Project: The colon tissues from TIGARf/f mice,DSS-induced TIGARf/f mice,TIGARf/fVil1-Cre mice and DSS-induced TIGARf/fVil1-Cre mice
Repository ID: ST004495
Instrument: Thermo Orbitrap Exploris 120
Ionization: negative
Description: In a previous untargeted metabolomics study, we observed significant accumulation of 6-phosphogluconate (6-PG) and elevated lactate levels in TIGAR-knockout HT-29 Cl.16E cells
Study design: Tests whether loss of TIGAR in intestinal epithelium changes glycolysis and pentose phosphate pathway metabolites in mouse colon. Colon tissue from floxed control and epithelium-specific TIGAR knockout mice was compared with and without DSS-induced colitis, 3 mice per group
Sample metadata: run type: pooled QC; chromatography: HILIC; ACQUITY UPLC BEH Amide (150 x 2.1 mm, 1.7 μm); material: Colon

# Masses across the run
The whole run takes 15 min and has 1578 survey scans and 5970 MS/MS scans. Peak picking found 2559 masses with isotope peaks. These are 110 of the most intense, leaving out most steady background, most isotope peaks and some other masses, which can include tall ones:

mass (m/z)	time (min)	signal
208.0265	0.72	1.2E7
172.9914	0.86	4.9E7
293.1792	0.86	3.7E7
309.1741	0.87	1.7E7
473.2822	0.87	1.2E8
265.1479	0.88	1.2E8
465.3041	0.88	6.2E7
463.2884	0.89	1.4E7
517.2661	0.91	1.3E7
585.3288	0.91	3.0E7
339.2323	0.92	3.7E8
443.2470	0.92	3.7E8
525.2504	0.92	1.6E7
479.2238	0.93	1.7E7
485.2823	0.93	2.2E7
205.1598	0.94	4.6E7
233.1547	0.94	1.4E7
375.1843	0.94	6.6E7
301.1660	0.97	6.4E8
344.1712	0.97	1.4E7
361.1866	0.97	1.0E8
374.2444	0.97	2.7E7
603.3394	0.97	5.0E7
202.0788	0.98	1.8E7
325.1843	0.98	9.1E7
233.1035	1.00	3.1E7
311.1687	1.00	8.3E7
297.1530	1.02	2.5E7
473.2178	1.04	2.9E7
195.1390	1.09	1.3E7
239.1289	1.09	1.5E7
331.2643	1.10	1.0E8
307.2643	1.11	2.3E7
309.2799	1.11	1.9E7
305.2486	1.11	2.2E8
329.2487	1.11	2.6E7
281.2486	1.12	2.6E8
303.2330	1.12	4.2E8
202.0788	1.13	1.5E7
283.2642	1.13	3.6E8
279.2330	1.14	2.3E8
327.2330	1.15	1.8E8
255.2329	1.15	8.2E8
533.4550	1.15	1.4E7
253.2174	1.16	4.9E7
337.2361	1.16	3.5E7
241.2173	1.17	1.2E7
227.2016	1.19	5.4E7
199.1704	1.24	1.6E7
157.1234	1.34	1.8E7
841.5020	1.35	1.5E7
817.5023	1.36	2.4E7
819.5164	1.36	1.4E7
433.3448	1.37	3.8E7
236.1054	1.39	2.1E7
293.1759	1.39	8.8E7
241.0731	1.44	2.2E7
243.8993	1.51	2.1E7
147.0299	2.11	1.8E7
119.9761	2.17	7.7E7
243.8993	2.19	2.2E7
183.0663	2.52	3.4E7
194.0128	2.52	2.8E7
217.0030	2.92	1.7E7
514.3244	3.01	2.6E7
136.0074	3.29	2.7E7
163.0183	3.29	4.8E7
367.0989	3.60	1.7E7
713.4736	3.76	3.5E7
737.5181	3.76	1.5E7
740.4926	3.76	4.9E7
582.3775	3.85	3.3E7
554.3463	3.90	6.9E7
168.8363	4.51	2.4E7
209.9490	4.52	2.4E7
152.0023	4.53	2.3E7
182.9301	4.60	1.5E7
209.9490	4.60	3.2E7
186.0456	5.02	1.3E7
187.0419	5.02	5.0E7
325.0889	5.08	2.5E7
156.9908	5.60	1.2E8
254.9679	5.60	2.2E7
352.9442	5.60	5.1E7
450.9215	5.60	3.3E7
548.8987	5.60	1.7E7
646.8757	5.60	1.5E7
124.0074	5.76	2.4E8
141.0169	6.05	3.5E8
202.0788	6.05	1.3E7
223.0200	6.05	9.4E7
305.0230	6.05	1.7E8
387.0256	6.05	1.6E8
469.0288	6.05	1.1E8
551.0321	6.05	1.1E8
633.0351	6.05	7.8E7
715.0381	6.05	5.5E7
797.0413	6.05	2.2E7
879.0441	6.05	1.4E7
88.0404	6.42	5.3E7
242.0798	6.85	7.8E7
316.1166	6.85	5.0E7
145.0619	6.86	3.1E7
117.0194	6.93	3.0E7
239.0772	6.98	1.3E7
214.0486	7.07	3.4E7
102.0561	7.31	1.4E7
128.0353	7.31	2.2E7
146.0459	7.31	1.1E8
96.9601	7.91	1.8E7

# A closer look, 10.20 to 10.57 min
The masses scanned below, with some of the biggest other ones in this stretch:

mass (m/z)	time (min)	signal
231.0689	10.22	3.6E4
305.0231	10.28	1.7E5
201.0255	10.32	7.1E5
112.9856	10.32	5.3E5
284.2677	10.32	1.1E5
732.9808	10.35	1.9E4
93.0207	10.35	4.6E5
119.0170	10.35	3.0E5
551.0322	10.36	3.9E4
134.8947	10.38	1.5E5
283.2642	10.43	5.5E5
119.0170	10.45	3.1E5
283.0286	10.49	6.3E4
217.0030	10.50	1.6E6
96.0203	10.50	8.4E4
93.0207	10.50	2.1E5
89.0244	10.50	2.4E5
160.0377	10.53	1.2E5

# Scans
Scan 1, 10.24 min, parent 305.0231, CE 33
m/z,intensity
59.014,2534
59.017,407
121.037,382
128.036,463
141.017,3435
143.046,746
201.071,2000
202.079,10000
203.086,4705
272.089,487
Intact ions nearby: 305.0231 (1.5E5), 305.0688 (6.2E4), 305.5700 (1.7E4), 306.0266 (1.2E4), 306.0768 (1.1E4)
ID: Probably not a sample metabolite as such: salt cluster ion, C8H12O8Na3-. A better scan would help confirm this. (p = 0.95)

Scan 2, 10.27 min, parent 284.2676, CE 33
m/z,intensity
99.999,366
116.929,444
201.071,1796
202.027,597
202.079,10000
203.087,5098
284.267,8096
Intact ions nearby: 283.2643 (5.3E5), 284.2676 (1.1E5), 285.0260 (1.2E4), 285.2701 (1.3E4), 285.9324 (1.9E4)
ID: The ion is C18H35O2-. What was isolated is the M+1 isotope of that ion.

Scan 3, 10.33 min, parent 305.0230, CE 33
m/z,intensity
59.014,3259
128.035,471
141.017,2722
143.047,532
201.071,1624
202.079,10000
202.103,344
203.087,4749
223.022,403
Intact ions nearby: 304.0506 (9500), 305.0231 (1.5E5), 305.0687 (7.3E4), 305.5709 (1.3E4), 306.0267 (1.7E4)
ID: Probably not a sample metabolite as such: salt cluster ion, C8H12O8Na3-. A better scan would help confirm this. (p = 0.95)

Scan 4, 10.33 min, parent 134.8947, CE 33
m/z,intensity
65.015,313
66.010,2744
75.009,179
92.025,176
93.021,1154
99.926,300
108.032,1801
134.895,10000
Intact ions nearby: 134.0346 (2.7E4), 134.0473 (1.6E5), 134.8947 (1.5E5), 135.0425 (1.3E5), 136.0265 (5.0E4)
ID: No annotation. The spectrum may be mixed.

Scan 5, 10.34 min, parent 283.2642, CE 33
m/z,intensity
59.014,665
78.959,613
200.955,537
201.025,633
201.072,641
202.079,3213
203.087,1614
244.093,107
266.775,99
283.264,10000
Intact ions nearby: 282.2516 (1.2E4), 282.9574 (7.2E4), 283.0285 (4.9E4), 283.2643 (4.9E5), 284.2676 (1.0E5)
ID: Ion C18H35O2-, likely [M-H]- of C18H36O2; structure open.

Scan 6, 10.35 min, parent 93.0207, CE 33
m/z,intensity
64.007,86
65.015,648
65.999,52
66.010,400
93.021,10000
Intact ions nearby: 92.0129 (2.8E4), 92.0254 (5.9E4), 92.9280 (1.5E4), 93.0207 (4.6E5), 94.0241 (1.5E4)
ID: Ion C3HN4-, likely [M-H]- of C3H2N4; structure open.

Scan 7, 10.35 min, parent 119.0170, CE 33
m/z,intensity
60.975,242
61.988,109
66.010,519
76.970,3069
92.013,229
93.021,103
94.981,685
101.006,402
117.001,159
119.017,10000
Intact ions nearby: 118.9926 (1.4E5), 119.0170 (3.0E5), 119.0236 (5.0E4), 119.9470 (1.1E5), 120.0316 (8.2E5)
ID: Reads as inorganic or metal-containing ion. A better scan would help confirm this. (p = 0.78)

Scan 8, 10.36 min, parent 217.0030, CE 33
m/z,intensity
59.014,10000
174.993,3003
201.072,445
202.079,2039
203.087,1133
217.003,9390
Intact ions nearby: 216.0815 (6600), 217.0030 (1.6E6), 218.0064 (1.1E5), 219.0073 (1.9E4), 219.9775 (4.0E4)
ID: Mass differences fit C2H2O to 174.993. Small ions: 59.014 C2H3O2-. Ranked ion formulas (unconfirmed): C4H11O6P2-, score 0.13.

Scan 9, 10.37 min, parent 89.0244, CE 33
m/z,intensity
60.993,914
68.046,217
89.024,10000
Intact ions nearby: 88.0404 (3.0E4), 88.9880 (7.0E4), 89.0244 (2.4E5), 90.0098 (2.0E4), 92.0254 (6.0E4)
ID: Ion C3H5O3-, likely [M-H]- of C3H6O3; structure open. A better scan would help confirm this. (p = 0.88).
Fragment ions:
- 60.993: CHO3- (loss of C2H4)
- 89.024: C3H5O3- (precursor)
Candidates for C3H6O3 [M-H]-, with the chance of each:
- Glyceraldehyde, O=CC(O)CO, p=0.23
- oxetane-2,4-diol, OC1CC(O)O1, p=0.05
- 3-hydroxypropionic acid, O=C(O)CCO, p=0.05
- none of these, p=0.67

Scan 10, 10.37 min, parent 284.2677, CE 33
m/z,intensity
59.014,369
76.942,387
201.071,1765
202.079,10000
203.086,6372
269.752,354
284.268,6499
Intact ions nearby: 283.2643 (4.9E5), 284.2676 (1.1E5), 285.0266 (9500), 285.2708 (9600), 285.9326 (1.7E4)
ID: The ion is C18H35O2-. What was isolated is the M+1 isotope of that ion.

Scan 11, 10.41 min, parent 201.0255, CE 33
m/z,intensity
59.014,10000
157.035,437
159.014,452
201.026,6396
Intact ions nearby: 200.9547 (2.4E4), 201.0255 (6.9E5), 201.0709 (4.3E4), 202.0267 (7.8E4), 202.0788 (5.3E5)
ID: Ranked ion formulas (unconfirmed): C5H13O4S2-, score 0.10.

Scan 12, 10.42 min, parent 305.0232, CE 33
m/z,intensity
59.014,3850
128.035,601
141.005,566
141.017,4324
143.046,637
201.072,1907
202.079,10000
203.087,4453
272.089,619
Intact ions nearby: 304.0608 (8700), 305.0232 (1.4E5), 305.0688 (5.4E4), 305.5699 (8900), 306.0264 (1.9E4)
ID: Probably not a sample metabolite as such: salt cluster ion, C8H12O8Na3-. (p = 0.97)

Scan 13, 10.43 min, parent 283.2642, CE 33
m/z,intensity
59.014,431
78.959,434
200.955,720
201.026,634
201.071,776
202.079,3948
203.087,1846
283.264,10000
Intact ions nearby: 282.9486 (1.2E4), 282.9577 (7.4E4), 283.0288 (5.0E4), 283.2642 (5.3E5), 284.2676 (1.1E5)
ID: The ion is C18H35O2-.

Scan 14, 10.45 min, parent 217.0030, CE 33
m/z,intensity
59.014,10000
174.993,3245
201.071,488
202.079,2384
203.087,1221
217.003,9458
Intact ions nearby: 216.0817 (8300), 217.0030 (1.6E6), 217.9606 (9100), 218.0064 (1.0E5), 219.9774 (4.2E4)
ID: Mass differences fit C2H2O to 174.993. Small ions: 59.014 C2H3O2-. Ranked ion formulas (unconfirmed): C4H11O6P2-, score 0.16.

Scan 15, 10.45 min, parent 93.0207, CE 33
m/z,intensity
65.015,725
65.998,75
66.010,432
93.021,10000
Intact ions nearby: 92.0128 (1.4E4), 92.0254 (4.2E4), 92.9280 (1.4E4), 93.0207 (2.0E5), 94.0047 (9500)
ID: Ion C3HN4-, likely [M-H]- of C3H2N4; structure open.

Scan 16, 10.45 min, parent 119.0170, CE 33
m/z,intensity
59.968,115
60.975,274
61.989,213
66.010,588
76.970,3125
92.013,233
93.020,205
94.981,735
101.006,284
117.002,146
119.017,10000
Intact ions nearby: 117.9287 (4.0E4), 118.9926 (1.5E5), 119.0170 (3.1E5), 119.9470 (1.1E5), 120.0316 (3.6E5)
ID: Reads as inorganic or metal-containing ion. (p = 0.80)

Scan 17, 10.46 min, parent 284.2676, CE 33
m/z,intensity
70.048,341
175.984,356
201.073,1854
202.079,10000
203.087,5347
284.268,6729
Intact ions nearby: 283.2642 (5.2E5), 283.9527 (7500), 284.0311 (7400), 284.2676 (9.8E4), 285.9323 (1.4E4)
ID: The ion is C18H35O2-. What was isolated is the M+1 isotope of that ion.

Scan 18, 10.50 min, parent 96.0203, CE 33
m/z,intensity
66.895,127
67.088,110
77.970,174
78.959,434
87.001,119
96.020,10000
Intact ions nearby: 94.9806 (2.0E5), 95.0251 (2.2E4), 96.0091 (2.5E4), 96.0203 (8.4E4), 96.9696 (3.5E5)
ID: Reads as inorganic or metal-containing ion. (p = 0.65)

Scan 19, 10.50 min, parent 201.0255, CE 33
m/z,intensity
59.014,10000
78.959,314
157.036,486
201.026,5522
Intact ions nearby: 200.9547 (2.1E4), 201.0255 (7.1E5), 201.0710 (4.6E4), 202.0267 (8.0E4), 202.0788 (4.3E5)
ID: Ranked ion formulas (unconfirmed): C5H13O4S2-, score 0.12.

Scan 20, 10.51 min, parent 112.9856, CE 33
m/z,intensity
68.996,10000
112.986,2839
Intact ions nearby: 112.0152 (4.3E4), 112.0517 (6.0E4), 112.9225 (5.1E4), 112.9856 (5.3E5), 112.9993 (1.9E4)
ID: Likely Trifluoroacetic acid, O=C(O)C(F)(F)F (C2HF3O2, [M-H]-). (p = 0.77). Class: Carboxylic acids and derivatives. A better scan would help confirm this.
Fragment ions:
- 68.996: CF3- (loss of CO2)
- 112.986: C2F3O2- (precursor)
Candidates for C2HF3O2 [M-H]-, with the chance of each:
- Trifluoroacetic acid, O=C(O)C(F)(F)F, p=0.77
- none of these, p=0.23

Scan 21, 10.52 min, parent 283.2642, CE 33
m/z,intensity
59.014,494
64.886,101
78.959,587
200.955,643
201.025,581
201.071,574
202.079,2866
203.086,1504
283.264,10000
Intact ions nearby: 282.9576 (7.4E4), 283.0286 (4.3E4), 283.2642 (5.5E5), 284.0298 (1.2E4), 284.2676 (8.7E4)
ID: Ion C18H35O2-, likely [M-H]- of C18H36O2; structure open.

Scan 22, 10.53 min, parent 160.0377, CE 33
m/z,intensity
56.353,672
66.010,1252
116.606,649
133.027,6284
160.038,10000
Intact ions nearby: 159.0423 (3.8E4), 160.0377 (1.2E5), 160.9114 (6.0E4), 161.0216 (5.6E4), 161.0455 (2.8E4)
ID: Ion C5H2N7-, likely [M-H]- of C5H3N7; structure open. (p = 0.99).
Candidates for C5H3N7 [M-H]-, with the chance of each:
- N#CNc1nc(N)nc(C#N)n1 (in silico), p=0.13
- [4-(cyanoamino)-1,3,5-triazin-2-yl]cyanamide, N#CNc1ncnc(NC#N)n1, p=0.06
- N#Cc1nnc2ncnn2c1N, p=0.04
- N#Cc1nc(-n2cnnc2)n[nH]1 (in silico), p=0.03
- none of these, p=0.74

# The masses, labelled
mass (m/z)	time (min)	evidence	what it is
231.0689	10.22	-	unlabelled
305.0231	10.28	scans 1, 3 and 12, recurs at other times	probably a salt cluster ion (perhaps background, or a peak's tail)
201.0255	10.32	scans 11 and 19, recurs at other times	unlabelled (perhaps background, or a peak's tail)
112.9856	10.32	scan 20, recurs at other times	likely Trifluoroacetic acid, C2HF3O2 [M-H]-, usually a lab contaminant (perhaps background, or a peak's tail)
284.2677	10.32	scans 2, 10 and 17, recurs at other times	perhaps an isotope peak of C18H35O2- (perhaps background, or a peak's tail)
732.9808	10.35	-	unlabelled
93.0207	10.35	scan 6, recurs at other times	probably C3H2N4 [M-H]- (perhaps background, or a peak's tail)
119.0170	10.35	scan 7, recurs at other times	probably an inorganic or metal-containing ion (perhaps background, or a peak's tail)
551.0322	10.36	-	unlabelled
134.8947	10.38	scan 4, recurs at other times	unlabelled (perhaps background, or a peak's tail)
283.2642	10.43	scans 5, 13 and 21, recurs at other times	probably C18H36O2 [M-H]- (perhaps background, or a peak's tail)
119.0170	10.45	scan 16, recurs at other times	probably an inorganic or metal-containing ion (perhaps background, or a peak's tail)
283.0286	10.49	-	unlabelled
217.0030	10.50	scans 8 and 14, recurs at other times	unlabelled (perhaps background, or a peak's tail)
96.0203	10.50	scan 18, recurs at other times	probably an inorganic or metal-containing ion (perhaps background, or a peak's tail)
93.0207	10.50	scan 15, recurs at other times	probably C3H2N4 [M-H]- (perhaps background, or a peak's tail)
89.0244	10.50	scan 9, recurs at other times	probably C3H6O3 [M-H]- (perhaps background, or a peak's tail)
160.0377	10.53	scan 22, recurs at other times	probably C5H3N7 [M-H]- (perhaps background, or a peak's tail)